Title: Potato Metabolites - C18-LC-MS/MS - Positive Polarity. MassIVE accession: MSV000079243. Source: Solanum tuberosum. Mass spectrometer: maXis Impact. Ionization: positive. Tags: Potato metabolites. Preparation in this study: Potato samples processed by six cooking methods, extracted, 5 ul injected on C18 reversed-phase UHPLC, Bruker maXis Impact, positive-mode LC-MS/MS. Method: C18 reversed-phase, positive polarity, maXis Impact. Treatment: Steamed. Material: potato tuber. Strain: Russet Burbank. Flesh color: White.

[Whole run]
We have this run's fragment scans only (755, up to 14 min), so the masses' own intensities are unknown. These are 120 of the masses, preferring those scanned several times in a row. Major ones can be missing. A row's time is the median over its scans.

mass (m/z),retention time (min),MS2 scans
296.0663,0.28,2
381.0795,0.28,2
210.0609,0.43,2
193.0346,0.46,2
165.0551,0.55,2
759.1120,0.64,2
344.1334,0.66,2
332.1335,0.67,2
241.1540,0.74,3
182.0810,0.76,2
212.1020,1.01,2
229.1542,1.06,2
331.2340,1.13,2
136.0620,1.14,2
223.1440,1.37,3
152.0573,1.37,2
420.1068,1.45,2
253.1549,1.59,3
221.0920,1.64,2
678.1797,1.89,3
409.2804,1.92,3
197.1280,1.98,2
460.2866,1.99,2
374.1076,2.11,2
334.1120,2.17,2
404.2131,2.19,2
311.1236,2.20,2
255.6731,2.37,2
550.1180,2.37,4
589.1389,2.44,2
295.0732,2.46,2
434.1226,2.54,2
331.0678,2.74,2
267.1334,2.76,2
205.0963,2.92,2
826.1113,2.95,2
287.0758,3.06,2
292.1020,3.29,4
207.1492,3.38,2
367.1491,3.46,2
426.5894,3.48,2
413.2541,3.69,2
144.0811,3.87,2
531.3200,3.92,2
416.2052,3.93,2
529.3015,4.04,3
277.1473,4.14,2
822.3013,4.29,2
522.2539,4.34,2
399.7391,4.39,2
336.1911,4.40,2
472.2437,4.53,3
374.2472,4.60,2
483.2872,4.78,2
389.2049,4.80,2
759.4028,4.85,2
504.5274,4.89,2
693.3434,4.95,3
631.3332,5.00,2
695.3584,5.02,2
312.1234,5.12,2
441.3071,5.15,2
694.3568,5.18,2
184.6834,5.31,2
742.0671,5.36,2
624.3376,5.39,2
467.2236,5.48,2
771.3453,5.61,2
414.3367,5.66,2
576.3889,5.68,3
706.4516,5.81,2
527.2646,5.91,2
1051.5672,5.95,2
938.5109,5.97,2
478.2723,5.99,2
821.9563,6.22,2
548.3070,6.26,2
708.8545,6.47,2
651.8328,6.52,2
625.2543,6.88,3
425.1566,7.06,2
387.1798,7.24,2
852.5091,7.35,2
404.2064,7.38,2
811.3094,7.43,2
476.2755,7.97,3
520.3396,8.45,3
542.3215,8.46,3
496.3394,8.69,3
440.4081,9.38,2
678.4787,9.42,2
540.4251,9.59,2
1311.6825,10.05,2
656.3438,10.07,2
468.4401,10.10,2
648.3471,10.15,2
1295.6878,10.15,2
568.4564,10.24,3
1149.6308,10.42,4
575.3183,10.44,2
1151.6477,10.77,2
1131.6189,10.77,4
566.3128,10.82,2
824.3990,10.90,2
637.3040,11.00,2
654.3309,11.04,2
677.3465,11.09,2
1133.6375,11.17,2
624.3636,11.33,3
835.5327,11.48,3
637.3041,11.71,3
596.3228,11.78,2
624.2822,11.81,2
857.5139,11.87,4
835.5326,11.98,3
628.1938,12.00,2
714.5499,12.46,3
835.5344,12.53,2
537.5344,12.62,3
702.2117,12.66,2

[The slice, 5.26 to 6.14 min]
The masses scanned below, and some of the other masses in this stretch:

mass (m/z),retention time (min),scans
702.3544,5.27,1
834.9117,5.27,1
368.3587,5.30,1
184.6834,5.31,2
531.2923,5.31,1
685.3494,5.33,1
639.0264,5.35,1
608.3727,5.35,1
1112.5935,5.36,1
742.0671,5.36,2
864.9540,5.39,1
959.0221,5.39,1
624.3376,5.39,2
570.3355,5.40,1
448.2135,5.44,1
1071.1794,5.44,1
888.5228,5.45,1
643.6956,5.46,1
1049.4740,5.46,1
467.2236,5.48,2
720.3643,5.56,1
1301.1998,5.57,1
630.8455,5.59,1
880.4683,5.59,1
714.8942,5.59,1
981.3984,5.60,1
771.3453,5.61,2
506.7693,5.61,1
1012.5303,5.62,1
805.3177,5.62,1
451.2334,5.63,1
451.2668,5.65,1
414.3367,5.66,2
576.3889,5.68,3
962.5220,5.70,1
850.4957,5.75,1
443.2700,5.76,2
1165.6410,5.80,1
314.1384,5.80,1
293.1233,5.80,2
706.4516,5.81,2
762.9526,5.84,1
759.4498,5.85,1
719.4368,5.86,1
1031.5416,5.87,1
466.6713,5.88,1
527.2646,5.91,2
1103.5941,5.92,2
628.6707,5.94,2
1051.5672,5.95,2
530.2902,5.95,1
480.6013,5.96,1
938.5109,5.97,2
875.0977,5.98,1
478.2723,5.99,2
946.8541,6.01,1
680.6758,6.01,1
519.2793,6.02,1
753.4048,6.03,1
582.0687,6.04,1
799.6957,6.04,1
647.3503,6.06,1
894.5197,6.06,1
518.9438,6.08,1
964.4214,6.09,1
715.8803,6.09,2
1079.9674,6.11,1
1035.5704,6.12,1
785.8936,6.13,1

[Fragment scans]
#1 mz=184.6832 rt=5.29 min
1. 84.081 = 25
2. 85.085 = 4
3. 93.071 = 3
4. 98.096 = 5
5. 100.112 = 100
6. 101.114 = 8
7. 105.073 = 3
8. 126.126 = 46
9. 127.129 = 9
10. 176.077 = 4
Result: Unassigned.

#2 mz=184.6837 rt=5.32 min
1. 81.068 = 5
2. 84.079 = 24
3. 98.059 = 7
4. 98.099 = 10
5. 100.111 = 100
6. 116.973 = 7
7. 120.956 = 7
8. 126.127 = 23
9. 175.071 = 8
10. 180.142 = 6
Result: Unassigned.

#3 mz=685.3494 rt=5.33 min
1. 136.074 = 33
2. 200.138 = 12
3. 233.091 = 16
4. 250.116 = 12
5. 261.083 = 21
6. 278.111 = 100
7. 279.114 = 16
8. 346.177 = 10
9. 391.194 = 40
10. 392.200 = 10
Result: Ion C34H49N6O9+, likely [M+H]+ of C34H48N6O9; structure open. (p = 0.92).
Peaks:
  136.074 C6H8N4+•
  200.138 C9H18N3O2+
  261.083 C8H13N4O6+
  346.177 C18H24N3O4+

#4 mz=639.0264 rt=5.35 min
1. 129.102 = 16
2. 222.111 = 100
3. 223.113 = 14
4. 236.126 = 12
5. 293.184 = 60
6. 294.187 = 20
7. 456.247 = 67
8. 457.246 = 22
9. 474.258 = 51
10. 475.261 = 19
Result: No annotation.

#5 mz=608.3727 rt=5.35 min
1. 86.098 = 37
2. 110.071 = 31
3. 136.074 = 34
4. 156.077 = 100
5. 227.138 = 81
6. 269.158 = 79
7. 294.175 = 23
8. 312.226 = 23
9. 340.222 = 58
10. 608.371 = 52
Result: By mass alone: 110.071 C5H8N3+.

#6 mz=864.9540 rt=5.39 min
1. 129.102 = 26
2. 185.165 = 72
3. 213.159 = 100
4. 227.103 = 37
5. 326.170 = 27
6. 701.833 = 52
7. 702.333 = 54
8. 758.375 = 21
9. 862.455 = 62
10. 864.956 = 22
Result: Unassigned.

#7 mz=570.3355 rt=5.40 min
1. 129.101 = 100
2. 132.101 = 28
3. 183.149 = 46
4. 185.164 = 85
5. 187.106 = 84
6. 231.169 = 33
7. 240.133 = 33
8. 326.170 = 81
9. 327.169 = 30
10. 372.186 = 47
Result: Unassigned.

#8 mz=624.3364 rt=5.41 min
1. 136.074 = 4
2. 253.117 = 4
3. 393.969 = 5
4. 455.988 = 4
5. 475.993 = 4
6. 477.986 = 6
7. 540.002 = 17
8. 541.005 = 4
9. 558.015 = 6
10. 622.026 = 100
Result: Best ion formula, uncertain: C32H50NO11+. The call may need more than this one scan. Some main peaks are unassigned, so the spectrum may be mixed.

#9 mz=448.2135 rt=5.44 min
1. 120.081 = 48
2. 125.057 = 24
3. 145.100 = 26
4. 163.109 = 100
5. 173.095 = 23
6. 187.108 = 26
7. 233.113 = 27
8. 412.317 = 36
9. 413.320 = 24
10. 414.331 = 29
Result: By mass alone: 120.081 C8H10N+.

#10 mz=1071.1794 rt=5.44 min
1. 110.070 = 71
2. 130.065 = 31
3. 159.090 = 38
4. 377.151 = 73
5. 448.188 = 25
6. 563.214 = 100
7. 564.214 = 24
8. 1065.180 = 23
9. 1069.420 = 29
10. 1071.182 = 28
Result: By mass alone: 130.065 C9H8N+, 110.070 C5H8N3+.

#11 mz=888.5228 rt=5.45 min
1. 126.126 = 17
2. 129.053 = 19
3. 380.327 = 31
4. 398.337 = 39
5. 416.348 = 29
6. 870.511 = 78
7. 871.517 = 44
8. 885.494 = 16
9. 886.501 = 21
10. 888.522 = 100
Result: Losses from the precursor: H2O to 870.511.

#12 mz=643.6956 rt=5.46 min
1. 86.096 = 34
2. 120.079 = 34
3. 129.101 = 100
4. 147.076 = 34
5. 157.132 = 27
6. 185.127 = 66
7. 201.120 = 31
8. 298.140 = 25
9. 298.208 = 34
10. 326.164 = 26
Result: By mass alone: 147.076 C5H11N2O3+, 86.096 C5H12N+.

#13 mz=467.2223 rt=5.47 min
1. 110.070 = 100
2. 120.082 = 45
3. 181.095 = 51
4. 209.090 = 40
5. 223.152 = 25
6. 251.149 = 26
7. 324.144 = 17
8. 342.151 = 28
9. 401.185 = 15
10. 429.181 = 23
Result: No confident match or formula.

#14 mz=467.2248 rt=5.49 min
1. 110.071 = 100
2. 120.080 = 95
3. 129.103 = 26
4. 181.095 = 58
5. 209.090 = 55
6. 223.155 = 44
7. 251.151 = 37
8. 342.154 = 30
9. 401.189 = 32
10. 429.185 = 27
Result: By mass alone: 120.080 C8H10N+, 110.071 C5H8N3+.

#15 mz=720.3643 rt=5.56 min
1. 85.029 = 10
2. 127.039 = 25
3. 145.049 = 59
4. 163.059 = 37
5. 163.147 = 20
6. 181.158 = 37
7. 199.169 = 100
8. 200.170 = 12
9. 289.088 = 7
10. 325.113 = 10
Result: Ion C30H58NO18+, likely [M+NH4]+ of C30H54O18; structure open. (p = 0.97).
Peaks:
  85.029 C4H5O2+
  127.039 C6H7O3+
  145.049 C6H9O4+
  163.059 C6H11O5+
  163.147 C12H19+
  181.158 C12H21O+
  199.169 C12H23O2+
  325.113 C12H21O10+

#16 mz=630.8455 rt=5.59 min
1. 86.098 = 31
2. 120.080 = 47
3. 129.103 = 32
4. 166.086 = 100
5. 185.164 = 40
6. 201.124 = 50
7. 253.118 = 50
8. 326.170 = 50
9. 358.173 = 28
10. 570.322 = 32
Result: By mass alone: 120.080 C8H10N+.

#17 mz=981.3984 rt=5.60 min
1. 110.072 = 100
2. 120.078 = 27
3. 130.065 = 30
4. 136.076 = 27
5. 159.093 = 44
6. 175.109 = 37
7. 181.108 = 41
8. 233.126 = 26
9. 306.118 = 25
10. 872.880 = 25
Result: By mass alone: 136.076 C8H10NO+, 130.065 C9H8N+.

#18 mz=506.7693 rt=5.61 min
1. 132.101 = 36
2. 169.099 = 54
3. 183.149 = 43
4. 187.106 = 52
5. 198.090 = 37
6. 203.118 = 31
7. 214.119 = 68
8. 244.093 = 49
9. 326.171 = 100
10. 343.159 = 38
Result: Unknown.

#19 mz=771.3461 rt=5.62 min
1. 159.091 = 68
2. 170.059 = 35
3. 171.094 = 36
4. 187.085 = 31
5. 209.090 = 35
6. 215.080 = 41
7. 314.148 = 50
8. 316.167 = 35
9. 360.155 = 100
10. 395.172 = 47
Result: By mass alone: 159.091 C10H11N2+.

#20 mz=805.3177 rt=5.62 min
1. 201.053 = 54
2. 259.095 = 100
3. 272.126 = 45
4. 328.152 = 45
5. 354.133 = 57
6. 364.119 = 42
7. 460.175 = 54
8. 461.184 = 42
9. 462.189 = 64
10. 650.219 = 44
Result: Unassigned.

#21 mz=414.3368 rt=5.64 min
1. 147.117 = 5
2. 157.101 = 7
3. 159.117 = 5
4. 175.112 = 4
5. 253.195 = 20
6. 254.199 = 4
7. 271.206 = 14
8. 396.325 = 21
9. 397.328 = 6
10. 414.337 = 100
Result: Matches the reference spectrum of Solasodine. Formula C27H43NO2, ion [M+H]+, structure CC1CCC2(NC1)OC1CC3C4CC=C5CC(O)CCC5(C)C4CCC3(C)C1C2C. Stereochemistry is not determined. (Steroids and steroid derivatives).
Peaks:
  147.117 C11H15+
  157.101 C12H13+
  159.117 C12H15+
  175.112 C12H15O+
  253.195 C19H25+ (C8H19NO2 lost)
  271.206 C19H27O+ (C8H17NO lost)
  396.325 C27H42NO+ (H2O lost)
  414.337 C27H44NO2+ precursor

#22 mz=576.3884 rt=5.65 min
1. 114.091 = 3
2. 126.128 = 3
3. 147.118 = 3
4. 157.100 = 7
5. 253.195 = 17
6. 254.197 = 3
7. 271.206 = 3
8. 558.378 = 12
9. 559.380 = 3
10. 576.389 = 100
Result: [M+H]+ of C33H53NO7; a weak lead is 3beta-{O-glucopyranosyloxy}-22alphaN-spirosol-5-ene, CC1CCC2(NC1)OC1CC3C4CC=C5CC(OC6OC(CO)C(O)C(O)C6O)CCC5(C)C4CCC3(C)C1C2C or something close to it. (p = 0.54). Class: Steroids and steroid derivatives.
Peaks:
  114.091 C6H12NO+
  126.128 C8H16N+
  157.100 C12H13+
  253.195 C19H25+
  271.206 C19H27O+
  558.378 C33H52NO6+ (H2O lost)
  576.389 C33H54NO7+ precursor

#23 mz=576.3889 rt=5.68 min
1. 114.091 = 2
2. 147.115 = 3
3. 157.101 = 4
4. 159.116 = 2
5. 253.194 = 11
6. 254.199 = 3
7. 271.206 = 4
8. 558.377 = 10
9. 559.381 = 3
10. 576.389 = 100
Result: [M+H]+ of C33H53NO7; a weak lead is 3beta-{O-glucopyranosyloxy}-22alphaN-spirosol-5-ene, CC1CCC2(NC1)OC1CC3C4CC=C5CC(OC6OC(CO)C(O)C(O)C6O)CCC5(C)C4CCC3(C)C1C2C or something close to it. (p = 0.55). Class: Steroids and steroid derivatives.
Peaks:
  114.091 C6H12NO+
  157.101 C12H13+
  253.194 C19H25+
  271.206 C19H27O+
  558.377 C33H52NO6+ (H2O lost)
  576.389 C33H54NO7+ precursor

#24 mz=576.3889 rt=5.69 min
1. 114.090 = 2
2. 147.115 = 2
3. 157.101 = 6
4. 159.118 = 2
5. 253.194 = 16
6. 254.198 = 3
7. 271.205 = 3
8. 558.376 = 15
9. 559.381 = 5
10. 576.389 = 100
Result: [M+H]+ of C33H53NO7; a weak lead is 3beta-{O-glucopyranosyloxy}-22alphaN-spirosol-5-ene, CC1CCC2(NC1)OC1CC3C4CC=C5CC(OC6OC(CO)C(O)C(O)C6O)CCC5(C)C4CCC3(C)C1C2C or something close to it. (p = 0.55).
Peaks:
  114.090 C6H12NO+
  157.101 C12H13+
  253.194 C19H25+
  271.205 C19H27O+
  558.376 C33H52NO6+ (H2O lost)
  576.389 C33H54NO7+ precursor

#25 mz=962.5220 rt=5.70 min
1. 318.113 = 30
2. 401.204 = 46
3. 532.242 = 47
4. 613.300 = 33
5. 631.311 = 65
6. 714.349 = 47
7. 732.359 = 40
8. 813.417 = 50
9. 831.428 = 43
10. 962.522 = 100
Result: Ion C42H76N9O14S+, likely [M+H]+ of C42H75N9O14S; structure open. (p = 0.80)

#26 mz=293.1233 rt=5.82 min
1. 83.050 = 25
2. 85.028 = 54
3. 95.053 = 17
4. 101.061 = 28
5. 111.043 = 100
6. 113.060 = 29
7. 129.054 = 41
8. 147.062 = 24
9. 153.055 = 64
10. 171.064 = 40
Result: Best ion formula, uncertain: C12H21O8+. This scan alone may not settle the call.

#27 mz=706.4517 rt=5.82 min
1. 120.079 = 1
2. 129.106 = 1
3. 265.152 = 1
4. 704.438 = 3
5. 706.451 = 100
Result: Best ion formula, uncertain: C39H64NO10+. This scan alone may not settle the call.

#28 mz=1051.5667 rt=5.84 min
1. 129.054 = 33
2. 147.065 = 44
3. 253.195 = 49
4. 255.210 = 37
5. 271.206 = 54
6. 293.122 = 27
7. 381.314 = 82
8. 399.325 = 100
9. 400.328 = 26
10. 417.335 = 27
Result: Ion C51H87O22+, likely [M+H]+ of C51H86O22; structure open. (p = 0.84). Class: Steroids and steroid derivatives.
Peaks:
  129.054 C6H9O3+
  147.065 C6H11O4+
  253.195 C19H25+
  255.210 C19H27+
  271.206 C19H27O+
  293.122 C12H21O8+
  381.314 C27H41O+
  399.325 C27H43O2+
  417.335 C27H45O3+

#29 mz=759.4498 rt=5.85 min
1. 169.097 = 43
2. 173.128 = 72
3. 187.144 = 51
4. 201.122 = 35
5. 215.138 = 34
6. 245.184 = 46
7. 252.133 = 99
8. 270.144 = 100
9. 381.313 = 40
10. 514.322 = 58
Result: Unassigned.

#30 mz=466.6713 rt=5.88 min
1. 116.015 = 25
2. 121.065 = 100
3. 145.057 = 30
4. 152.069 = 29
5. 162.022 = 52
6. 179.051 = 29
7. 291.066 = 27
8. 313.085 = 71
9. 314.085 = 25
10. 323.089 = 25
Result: Not annotated.

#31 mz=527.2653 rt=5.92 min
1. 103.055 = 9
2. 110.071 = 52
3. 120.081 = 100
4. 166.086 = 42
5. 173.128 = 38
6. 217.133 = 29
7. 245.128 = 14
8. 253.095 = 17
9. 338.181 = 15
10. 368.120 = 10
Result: By mass alone: 120.081 C8H10N+, 110.071 C5H8N3+, 103.055 C8H7+.

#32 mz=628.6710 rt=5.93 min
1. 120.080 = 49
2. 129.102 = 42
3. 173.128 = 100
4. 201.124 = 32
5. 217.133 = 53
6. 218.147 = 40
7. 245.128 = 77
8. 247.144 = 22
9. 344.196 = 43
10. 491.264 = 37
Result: By mass alone: 120.080 C8H10N+.

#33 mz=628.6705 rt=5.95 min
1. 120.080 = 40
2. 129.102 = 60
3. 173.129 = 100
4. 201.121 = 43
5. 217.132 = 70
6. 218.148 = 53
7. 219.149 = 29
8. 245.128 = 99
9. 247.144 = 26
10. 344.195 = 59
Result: By mass alone: 120.080 C8H10N+.

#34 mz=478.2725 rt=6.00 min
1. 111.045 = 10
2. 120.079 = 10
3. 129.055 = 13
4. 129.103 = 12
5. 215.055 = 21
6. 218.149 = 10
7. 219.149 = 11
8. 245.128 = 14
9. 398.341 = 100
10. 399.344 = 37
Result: By mass alone: 129.055 C6H9O3+, 111.045 C6H7O2+.

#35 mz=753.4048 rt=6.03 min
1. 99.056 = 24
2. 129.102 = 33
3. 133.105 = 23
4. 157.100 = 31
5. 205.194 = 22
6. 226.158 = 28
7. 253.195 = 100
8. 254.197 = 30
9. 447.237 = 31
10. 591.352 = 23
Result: Losses from the precursor: C6H10O5 to 591.352. By mass alone: 157.100 C12H13+, 99.056 C4H7N2O+.

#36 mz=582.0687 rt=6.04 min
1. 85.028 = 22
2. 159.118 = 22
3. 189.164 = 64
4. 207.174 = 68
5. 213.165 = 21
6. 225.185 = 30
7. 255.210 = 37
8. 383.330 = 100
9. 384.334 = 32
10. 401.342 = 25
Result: By mass alone: 85.028 C4H5O2+.

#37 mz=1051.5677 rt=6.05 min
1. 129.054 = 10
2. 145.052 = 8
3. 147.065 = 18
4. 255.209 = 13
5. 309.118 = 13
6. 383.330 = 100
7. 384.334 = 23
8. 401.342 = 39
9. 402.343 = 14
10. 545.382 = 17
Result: The ion is C51H87O22+. (p = 0.99). Class: Steroids and steroid derivatives.
Peaks:
  129.054 C6H9O3+
  147.065 C6H11O4+
  309.118 C12H21O9+
  383.330 C27H43O+
  401.342 C27H45O2+

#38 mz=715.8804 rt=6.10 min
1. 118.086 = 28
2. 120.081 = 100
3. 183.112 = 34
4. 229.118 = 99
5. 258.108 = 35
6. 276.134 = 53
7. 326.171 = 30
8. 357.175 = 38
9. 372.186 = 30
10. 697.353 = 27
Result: By mass alone: 120.081 C8H10N+, 118.086 C5H12NO2+.

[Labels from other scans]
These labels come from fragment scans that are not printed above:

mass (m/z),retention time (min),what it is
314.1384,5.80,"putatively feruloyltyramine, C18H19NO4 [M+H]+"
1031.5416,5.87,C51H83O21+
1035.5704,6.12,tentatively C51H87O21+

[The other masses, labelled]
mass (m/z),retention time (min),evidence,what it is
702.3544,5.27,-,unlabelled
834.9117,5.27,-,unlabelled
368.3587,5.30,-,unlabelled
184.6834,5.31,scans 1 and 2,unlabelled
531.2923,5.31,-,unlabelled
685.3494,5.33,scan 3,probably C34H48N6O9 [M+H]+
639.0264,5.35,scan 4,unlabelled
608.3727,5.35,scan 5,unlabelled
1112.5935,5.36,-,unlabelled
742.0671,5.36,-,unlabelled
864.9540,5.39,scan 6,unlabelled
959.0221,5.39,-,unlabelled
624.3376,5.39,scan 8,tentatively C32H50NO11+ (the spectrum may be mixed)
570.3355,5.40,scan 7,unlabelled
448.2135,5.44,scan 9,unlabelled
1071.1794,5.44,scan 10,unlabelled
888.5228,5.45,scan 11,unlabelled
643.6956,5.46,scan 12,unlabelled
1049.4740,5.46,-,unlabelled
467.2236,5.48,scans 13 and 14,unlabelled
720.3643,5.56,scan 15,probably C30H54O18 [M+NH4]+
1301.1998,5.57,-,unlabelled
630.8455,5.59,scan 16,unlabelled
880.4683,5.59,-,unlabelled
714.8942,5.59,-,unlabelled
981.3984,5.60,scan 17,unlabelled
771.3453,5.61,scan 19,unlabelled
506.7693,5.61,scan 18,unlabelled
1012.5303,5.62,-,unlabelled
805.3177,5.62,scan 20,unlabelled
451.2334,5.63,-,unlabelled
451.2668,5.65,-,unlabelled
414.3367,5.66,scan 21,"putatively Solasodine, C27H43NO2 [M+H]+"
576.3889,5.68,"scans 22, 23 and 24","tentatively 3beta-{O-glucopyranosyloxy}-22alphaN-spirosol-5-ene or an isomer, C33H53NO7 [M+H]+"
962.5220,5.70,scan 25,probably C42H75N9O14S [M+H]+
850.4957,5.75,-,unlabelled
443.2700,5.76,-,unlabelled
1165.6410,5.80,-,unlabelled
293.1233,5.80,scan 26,tentatively C12H21O8+
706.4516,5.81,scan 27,tentatively C39H64NO10+
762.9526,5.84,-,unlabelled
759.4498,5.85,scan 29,unlabelled
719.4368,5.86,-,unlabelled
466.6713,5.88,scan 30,unlabelled
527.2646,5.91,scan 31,unlabelled
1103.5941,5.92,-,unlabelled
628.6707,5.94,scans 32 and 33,unlabelled
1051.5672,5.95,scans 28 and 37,probably C51H86O22 [M+H]+
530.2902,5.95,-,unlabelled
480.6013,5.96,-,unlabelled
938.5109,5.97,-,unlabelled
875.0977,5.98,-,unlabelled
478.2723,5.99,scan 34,unlabelled
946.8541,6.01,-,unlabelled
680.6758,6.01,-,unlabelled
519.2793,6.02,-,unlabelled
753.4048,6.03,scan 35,unlabelled
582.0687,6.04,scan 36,unlabelled
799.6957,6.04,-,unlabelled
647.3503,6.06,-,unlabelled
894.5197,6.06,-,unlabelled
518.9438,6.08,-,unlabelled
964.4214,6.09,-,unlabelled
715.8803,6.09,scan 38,unlabelled
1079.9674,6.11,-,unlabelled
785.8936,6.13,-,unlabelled